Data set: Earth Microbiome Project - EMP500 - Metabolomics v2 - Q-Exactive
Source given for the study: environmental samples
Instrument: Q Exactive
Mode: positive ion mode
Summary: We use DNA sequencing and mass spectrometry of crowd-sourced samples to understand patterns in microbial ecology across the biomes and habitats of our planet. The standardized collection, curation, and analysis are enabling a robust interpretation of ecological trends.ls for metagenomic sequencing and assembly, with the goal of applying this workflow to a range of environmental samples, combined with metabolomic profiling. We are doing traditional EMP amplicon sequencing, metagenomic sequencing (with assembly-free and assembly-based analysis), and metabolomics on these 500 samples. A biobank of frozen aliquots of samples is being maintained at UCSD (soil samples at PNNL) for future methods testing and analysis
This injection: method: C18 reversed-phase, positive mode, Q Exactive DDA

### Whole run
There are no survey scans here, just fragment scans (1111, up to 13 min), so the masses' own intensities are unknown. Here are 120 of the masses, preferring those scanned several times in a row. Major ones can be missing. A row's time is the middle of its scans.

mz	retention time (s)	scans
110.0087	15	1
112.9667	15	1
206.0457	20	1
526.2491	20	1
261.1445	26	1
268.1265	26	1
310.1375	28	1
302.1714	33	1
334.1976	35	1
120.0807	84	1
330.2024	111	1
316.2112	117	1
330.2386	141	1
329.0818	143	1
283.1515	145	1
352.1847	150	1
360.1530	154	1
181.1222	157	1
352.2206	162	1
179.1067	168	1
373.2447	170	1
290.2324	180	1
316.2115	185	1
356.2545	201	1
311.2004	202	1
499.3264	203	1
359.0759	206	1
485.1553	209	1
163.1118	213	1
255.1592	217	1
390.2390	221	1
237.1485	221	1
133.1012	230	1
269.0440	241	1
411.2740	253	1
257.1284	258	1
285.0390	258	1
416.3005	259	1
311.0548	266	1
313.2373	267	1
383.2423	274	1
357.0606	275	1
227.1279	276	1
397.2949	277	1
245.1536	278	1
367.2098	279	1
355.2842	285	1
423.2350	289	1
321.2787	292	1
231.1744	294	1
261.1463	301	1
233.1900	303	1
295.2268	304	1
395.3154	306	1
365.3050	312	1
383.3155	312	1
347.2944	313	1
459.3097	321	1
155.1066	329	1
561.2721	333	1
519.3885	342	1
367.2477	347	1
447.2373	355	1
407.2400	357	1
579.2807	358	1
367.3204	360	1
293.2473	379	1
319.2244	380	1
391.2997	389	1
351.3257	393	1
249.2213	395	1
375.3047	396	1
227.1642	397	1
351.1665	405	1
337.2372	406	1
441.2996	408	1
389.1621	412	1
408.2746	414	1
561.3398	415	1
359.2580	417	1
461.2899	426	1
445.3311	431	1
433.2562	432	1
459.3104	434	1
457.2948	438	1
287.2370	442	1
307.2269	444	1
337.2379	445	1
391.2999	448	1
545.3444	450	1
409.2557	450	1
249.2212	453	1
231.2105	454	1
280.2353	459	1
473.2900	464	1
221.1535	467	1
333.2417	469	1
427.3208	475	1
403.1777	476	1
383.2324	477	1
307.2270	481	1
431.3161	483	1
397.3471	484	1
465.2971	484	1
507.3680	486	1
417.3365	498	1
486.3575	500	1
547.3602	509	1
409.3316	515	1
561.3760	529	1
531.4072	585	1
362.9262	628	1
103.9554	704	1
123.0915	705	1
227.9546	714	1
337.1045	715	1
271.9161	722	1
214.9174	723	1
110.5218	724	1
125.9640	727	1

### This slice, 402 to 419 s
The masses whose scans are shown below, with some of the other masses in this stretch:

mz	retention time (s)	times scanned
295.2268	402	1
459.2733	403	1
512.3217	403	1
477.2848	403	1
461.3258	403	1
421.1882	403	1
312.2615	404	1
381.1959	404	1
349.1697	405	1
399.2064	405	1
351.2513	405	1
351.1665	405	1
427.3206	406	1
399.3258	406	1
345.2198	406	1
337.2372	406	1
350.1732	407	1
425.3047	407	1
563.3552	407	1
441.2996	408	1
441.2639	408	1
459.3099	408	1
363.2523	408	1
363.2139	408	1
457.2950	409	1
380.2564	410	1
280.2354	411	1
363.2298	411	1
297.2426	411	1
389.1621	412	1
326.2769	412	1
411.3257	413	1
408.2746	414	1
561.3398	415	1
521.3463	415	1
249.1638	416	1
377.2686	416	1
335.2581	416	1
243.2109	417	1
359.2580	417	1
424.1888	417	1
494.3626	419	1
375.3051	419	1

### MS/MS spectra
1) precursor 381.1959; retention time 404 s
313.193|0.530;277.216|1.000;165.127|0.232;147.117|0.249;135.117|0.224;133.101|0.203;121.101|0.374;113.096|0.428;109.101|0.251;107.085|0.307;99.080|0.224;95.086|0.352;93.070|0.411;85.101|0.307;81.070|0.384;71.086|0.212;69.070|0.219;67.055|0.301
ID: By mass alone: 165.127 C11H17O+, 113.096 C7H13O+, 109.101 C8H13+, 107.085 C8H11+, 99.080 C6H11O+, 95.086 C7H11+, 93.070 C7H9+, 85.101 C6H13+, 81.070 C6H9+, 71.086 C5H11+, 69.070 C5H9+, 67.055 C5H7+. No formula scored well. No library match.

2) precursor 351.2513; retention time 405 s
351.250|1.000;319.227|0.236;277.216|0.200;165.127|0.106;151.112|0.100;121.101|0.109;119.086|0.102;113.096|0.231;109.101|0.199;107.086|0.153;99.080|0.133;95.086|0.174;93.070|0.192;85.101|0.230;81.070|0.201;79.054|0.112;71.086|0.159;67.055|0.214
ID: By mass alone: 165.127 C11H17O+, 151.112 C10H15O+, 119.086 C9H11+, 113.096 C7H13O+, 109.101 C8H13+, 107.086 C8H11+, 99.080 C6H11O+, 95.086 C7H11+, 93.070 C7H9+, 85.101 C6H13+, 81.070 C6H9+, 79.054 C6H7+, 71.086 C5H11+, 67.055 C5H7+. No formula scored well. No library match.

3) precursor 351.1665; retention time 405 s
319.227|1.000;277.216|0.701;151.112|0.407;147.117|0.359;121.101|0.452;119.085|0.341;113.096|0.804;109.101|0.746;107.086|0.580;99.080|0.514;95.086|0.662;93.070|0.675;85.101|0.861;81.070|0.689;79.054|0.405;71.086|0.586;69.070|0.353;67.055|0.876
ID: By mass alone: 151.112 C10H15O+, 119.085 C9H11+, 113.096 C7H13O+, 109.101 C8H13+, 107.086 C8H11+, 99.080 C6H11O+, 95.086 C7H11+, 93.070 C7H9+, 85.101 C6H13+, 81.070 C6H9+, 79.054 C6H7+, 71.086 C5H11+, 69.070 C5H9+, 67.055 C5H7+. No formula scored well. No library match.

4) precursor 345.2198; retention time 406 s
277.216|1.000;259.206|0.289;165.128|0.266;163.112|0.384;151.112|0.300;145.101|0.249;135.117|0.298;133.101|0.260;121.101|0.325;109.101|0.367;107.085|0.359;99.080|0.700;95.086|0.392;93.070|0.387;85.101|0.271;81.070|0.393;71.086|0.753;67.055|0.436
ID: By mass alone: 165.128 C11H17O+, 163.112 C11H15O+, 151.112 C10H15O+, 109.101 C8H13+, 107.085 C8H11+, 99.080 C6H11O+, 95.086 C7H11+, 93.070 C7H9+, 85.101 C6H13+, 81.070 C6H9+, 71.086 C5H11+, 67.055 C5H7+. Tentative formulas, best first: C20H34KO2+, score 0.10. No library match.

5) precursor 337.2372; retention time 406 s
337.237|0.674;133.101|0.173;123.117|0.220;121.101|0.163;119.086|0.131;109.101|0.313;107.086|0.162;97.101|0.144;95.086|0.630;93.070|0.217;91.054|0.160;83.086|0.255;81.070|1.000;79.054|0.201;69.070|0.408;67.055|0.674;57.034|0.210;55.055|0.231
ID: Ion formula C20H33O4+; adduct and structure open. This scan alone may not settle the call.
Peaks: 337.237: C20H33O4+ (precursor); 123.117: C9H15+; 119.086: C9H11+; 109.101: C8H13+; 107.086: C8H11+; 97.101: C7H13+; 95.086: C7H11+; 93.070: C7H9+; 91.054: C7H7+; 83.086: C6H11+; 81.070: C6H9+; 79.054: C6H7+; 69.070: C5H9+; 67.055: C5H7+; 57.034: C3H5O+; 55.055: C4H7+

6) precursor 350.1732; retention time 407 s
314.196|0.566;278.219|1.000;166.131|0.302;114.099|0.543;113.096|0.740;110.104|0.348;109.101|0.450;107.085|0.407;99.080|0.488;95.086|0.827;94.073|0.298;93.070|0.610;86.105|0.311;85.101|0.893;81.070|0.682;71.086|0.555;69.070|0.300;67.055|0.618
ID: Losses from the precursor: HCl to 314.196. By mass alone: 113.096 C7H13O+, 109.101 C8H13+, 107.085 C8H11+, 99.080 C6H11O+, 95.086 C7H11+, 93.070 C7H9+, 85.101 C6H13+, 81.070 C6H9+, 71.086 C5H11+, 69.070 C5H9+, 67.055 C5H7+. No formula scored well. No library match.

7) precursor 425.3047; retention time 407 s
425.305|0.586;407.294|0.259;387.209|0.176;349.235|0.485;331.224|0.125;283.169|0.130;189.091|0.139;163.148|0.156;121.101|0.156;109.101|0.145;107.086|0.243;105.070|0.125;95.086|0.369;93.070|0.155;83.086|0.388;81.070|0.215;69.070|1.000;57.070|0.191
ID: Ion formula C28H41O3+; adduct and structure open. This scan alone may not settle the call.
Peaks: 425.305: C28H41O3+ (precursor); 407.294: C28H39O2+ (loss of H2O); 283.169: C19H23O2+ (loss of C9H18O); 189.091: C12H13O2+; 163.148: C12H19+; 109.101: C8H13+; 107.086: C8H11+; 105.070: C8H9+; 95.086: C7H11+; 93.070: C7H9+; 83.086: C6H11+; 81.070: C6H9+; 69.070: C5H9+; 57.070: C4H9+

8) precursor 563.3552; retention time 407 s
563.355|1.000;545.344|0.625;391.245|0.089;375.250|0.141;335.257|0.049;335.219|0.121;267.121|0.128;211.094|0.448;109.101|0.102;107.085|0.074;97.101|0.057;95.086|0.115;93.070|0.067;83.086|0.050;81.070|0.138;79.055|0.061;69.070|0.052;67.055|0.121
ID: Best ion formula, uncertain: C30H52NaO8+.
Peaks: 563.355: C30H52NaO8+ (precursor); 545.344: C30H50NaO7+ (loss of H2O); 391.245: C21H36NaO5+ (loss of C9H16O3); 375.250: C21H36NaO4+ (loss of C9H16O4); 335.257: C21H35O3+; 335.219: C18H32NaO4+; 267.121: C12H20NaO5+; 211.094: C9H16NaO4+; 109.101: C8H13+; 107.085: C8H11+; 97.101: C7H13+; 95.086: C7H11+; 93.070: C7H9+; 83.086: C6H11+; 81.070: C6H9+; 79.055: C6H7+; 69.070: C5H9+; 67.055: C5H7+

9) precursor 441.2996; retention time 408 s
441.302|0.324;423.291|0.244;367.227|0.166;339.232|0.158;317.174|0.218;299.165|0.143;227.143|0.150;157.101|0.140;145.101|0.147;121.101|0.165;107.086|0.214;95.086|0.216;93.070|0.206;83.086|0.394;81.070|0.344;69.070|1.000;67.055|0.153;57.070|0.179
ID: Ion formula C28H41O4+; adduct and structure open.
Peaks: 441.302: C28H41O4+ (precursor); 367.227: C24H31O3+ (loss of C4H10O); 339.232: C23H31O2+ (loss of C5H10O2); 317.174: C19H25O4+ (loss of C9H16); 299.165: C19H23O3+ (loss of C9H18O); 227.143: C16H19O+; 157.101: C12H13+; 107.086: C8H11+; 95.086: C7H11+; 93.070: C7H9+; 83.086: C6H11+; 81.070: C6H9+; 69.070: C5H9+; 67.055: C5H7+; 57.070: C4H9+

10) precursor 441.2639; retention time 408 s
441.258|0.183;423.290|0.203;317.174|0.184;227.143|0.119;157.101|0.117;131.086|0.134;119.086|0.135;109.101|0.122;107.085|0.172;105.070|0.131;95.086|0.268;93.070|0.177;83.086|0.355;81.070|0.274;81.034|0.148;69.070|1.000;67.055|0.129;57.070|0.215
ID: Best ion formula, uncertain: C27H37O5+.
Peaks: 317.174: C19H25O4+ (loss of C8H12O); 227.143: C16H19O+; 157.101: C12H13+; 119.086: C9H11+; 109.101: C8H13+; 107.085: C8H11+; 105.070: C8H9+; 95.086: C7H11+; 93.070: C7H9+; 83.086: C6H11+; 81.070: C6H9+; 81.034: C5H5O+; 69.070: C5H9+; 67.055: C5H7+; 57.070: C4H9+

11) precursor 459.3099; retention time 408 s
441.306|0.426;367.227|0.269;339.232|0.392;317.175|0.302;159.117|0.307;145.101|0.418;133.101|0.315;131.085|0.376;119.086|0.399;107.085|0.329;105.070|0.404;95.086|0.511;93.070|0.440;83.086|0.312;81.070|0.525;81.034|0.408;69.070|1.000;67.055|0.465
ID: Best ion formula, uncertain: C28H43O5+.
Peaks: 339.232: C23H31O2+ (loss of C5H12O3); 317.175: C19H25O4+ (loss of C9H18O); 159.117: C12H15+; 119.086: C9H11+; 107.085: C8H11+; 105.070: C8H9+; 95.086: C7H11+; 93.070: C7H9+; 83.086: C6H11+; 81.070: C6H9+; 81.034: C5H5O+; 69.070: C5H9+; 67.055: C5H7+

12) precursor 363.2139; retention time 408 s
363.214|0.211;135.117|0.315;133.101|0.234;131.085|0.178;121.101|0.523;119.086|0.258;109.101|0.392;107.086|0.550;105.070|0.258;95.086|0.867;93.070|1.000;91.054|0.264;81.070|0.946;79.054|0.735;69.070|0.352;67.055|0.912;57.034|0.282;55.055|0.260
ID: Best ion formula, uncertain: C19H32NaO5+.
Peaks: 363.214: C19H32NaO5+ (precursor); 119.086: C9H11+; 109.101: C8H13+; 107.086: C8H11+; 105.070: C8H9+; 95.086: C7H11+; 93.070: C7H9+; 91.054: C7H7+; 81.070: C6H9+; 79.054: C6H7+; 69.070: C5H9+; 67.055: C5H7+; 57.034: C3H5O+; 55.055: C4H7+

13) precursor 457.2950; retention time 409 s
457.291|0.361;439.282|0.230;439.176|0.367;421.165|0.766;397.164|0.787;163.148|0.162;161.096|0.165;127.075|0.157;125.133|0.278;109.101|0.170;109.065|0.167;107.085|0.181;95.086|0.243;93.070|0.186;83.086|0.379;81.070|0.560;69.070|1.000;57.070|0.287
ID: Best ion formula, uncertain: C28H41O5+.
Peaks: 457.291: C28H41O5+ (precursor); 163.148: C12H19+; 161.096: C11H13O+; 127.075: C7H11O2+; 125.133: C9H17+; 109.101: C8H13+; 109.065: C7H9O+; 107.085: C8H11+; 95.086: C7H11+; 93.070: C7H9+; 83.086: C6H11+; 81.070: C6H9+; 69.070: C5H9+; 57.070: C4H9+

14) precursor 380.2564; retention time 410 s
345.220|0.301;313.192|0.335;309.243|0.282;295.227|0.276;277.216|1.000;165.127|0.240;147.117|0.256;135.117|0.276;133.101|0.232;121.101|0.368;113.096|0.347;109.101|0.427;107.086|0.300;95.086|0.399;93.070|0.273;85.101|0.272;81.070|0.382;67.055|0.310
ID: Losses from the precursor: H2O + NH3 to 345.220. Tentative formulas, best first: C18H39NO5P+, score 0.58. If right, neutral C18H38NO5P, [M+H]+. Under C18H39NO5P+: fragment formulas: 345.220 C18H34O4P+, 313.192 C17H30O3P+, 277.216 C18H29O2+, 165.127 C11H17O+, 113.096 C7H13O+, 109.101 C8H13+, 107.086 C8H11+, 95.086 C7H11+, 93.070 C7H9+, 85.101 C6H13+, 81.070 C6H9+, 67.055 C5H7+. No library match.

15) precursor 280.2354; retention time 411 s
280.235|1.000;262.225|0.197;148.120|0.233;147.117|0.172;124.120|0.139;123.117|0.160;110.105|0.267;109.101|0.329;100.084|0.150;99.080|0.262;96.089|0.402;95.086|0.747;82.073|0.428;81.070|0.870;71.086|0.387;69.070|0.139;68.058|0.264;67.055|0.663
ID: Ion formula C18H31O2+; adduct and structure open. Likely class: Fatty Acyls. What was isolated is the M+1 isotope of that ion.

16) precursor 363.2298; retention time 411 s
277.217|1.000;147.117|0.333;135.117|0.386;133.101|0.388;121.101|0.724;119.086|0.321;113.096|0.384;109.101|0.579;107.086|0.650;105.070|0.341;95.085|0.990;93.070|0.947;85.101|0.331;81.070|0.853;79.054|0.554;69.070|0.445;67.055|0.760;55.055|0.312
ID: By mass alone: 119.086 C9H11+, 113.096 C7H13O+, 109.101 C8H13+, 107.086 C8H11+, 105.070 C8H9+, 95.085 C7H11+, 93.070 C7H9+, 85.101 C6H13+, 81.070 C6H9+, 79.054 C6H7+, 69.070 C5H9+, 67.055 C5H7+. Tentative formulas, best first: C18H36O5P+, score 0.34. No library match.

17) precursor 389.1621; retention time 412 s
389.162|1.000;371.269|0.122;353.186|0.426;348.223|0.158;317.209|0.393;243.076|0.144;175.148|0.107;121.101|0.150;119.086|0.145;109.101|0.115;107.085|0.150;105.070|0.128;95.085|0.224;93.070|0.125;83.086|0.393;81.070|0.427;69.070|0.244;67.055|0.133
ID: Losses from the precursor: HCl to 353.186. By mass alone: 119.086 C9H11+, 109.101 C8H13+, 107.085 C8H11+, 105.070 C8H9+, 95.085 C7H11+, 93.070 C7H9+, 83.086 C6H11+, 81.070 C6H9+, 69.070 C5H9+. No formula scored well. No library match.

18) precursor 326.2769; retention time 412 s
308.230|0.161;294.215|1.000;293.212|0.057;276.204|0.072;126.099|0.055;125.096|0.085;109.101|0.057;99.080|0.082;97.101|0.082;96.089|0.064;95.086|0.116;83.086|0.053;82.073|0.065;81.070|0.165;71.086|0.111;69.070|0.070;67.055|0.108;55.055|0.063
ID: Ion formula C20H37O3+; adduct and structure open. What was isolated is the M+1 isotope of that ion.

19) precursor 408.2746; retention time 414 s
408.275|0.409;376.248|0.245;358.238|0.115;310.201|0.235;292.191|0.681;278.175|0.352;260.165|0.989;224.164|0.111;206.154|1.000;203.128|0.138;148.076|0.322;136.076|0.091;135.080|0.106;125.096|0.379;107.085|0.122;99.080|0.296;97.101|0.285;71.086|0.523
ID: Ion formula C23H38NO5+; adduct and structure open.
Peaks: 408.275: C23H38NO5+ (precursor); 376.248: C22H34NO4+ (loss of CH4O); 358.238: C22H32NO3+; 310.201: C17H28NO4+ (loss of C6H10O); 292.191: C17H26NO3+ (loss of C6H12O2); 278.175: C16H24NO3+ (loss of C7H14O2); 260.165: C16H22NO2+ (loss of C7H16O3); 224.164: C13H22NO2+ (loss of C10H16O3); 206.154: C13H20NO+; 203.128: C10H19O4+; 148.076: C9H10NO+; 136.076: C8H10NO+; 135.080: C9H11O+; 125.096: C8H13O+; 107.085: C8H11+; 99.080: C6H11O+; 97.101: C7H13+; 71.086: C5H11+

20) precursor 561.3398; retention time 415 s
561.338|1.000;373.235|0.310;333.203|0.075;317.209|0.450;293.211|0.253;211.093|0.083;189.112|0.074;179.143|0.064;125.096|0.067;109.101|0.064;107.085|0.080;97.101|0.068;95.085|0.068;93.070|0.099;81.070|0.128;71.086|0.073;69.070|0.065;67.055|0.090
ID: Best ion formula, uncertain: C30H50NaO8+.
Peaks: 561.338: C30H50NaO8+ (precursor); 373.235: C21H34NaO4+ (loss of C9H16O4); 333.203: C18H30NaO4+; 317.209: C18H30NaO3+; 293.211: C18H29O3+; 211.093: C9H16NaO4+; 189.112: C9H17O4+; 179.143: C12H19O+; 125.096: C8H13O+; 109.101: C8H13+; 107.085: C8H11+; 97.101: C7H13+; 95.085: C7H11+; 93.070: C7H9+; 81.070: C6H9+; 71.086: C5H11+; 69.070: C5H9+; 67.055: C5H7+

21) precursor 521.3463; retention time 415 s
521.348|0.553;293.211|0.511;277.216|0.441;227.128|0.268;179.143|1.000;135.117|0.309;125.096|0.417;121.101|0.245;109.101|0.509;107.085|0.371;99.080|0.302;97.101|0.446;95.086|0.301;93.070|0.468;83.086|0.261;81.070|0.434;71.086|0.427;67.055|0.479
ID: By mass alone: 125.096 C8H13O+, 109.101 C8H13+, 107.085 C8H11+, 99.080 C6H11O+, 97.101 C7H13+, 95.086 C7H11+, 93.070 C7H9+, 83.086 C6H11+, 81.070 C6H9+, 71.086 C5H11+, 67.055 C5H7+. Tentative formulas, best first: C30H49O7+, score 0.50. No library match.

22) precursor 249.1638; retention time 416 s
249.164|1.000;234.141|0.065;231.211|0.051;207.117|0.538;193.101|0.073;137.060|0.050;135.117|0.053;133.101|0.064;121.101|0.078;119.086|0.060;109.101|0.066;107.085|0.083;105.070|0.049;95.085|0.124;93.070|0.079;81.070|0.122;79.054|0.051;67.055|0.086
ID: Ion formula C19H21+; adduct and structure open.
Peaks: 249.164: C19H21+ (precursor); 234.141: C18H18+•; 207.117: C16H15+ (loss of C3H6); 193.101: C15H13+ (loss of C4H8); 119.086: C9H11+ (loss of C10H10); 109.101: C8H13+ (loss of C11H8); 107.085: C8H11+ (loss of C11H10); 105.070: C8H9+ (loss of C11H12); 95.085: C7H11+ (loss of C12H10); 93.070: C7H9+ (loss of C12H12); 81.070: C6H9+ (loss of C13H12); 79.054: C6H7+ (loss of C13H14); 67.055: C5H7+ (loss of C14H14)

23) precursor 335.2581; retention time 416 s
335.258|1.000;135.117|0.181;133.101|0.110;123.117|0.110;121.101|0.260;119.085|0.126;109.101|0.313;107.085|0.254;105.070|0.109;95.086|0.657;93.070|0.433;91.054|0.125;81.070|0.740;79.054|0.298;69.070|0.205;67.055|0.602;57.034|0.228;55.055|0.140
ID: Tentatively the lipid MG 18:3 (C21H36O4, [M+H-H2O]+).
Peaks: 335.258: C21H35O3+ (precursor); 123.117: C9H15+; 119.085: C9H11+; 109.101: C8H13+; 107.085: C8H11+; 105.070: C8H9+; 95.086: C7H11+; 93.070: C7H9+; 91.054: C7H7+; 81.070: C6H9+; 79.054: C6H7+; 69.070: C5H9+; 67.055: C5H7+; 57.034: C3H5O+; 55.055: C4H7+

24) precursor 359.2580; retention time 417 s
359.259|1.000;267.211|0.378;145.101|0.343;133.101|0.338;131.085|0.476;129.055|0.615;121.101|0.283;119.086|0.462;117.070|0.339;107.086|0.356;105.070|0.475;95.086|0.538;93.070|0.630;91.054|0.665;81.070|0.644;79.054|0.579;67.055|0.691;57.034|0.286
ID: Ion formula C23H35O3+; adduct and structure open.
Peaks: 359.259: C23H35O3+ (precursor); 267.211: C20H27+ (loss of C3H8O3); 129.055: C6H9O3+; 119.086: C9H11+; 117.070: C9H9+; 107.086: C8H11+; 105.070: C8H9+; 95.086: C7H11+; 93.070: C7H9+; 91.054: C7H7+; 81.070: C6H9+; 79.054: C6H7+; 67.055: C5H7+; 57.034: C3H5O+

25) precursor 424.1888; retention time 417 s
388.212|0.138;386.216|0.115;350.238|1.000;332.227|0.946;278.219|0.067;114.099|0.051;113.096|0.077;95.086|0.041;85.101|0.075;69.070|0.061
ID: Losses from the precursor: HCl to 388.212. By mass alone: 113.096 C7H13O+, 85.101 C6H13+, 69.070 C5H9+. No formula scored well. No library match.

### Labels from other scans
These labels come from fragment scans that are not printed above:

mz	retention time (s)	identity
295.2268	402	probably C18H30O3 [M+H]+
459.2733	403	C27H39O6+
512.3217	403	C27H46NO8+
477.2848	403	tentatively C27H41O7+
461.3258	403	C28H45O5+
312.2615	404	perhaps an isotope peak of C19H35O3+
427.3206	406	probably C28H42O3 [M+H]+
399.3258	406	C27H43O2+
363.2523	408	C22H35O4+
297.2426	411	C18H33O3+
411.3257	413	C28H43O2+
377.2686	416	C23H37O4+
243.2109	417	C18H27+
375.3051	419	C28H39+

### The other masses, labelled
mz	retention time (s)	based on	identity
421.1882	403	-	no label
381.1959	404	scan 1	no label
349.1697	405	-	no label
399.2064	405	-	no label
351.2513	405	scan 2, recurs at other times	no label (perhaps background, or a peak's tail)
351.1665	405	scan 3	no label
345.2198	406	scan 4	no label
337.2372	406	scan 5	probably C20H33O4+
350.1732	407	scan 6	no label
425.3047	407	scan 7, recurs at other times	probably C28H41O3+ (perhaps background, or a peak's tail)
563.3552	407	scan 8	tentatively C30H52NaO8+
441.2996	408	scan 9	C28H41O4+
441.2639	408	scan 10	tentatively C27H37O5+
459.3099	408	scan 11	tentatively C28H43O5+
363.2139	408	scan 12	tentatively C19H32NaO5+
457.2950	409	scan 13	tentatively C28H41O5+
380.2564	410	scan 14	no label
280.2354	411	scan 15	perhaps an isotope peak of C18H31O2+
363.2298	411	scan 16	no label
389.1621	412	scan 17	no label
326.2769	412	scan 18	perhaps an isotope peak of C20H37O3+
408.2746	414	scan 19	C23H38NO5+
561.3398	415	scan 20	tentatively C30H50NaO8+
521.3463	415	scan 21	no label
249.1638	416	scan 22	C19H21+
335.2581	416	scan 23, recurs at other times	tentatively MG 18:3, C21H36O4 [M+H-H2O]+ (perhaps background, or a peak's tail)
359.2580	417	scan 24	C23H35O3+
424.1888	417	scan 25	no label
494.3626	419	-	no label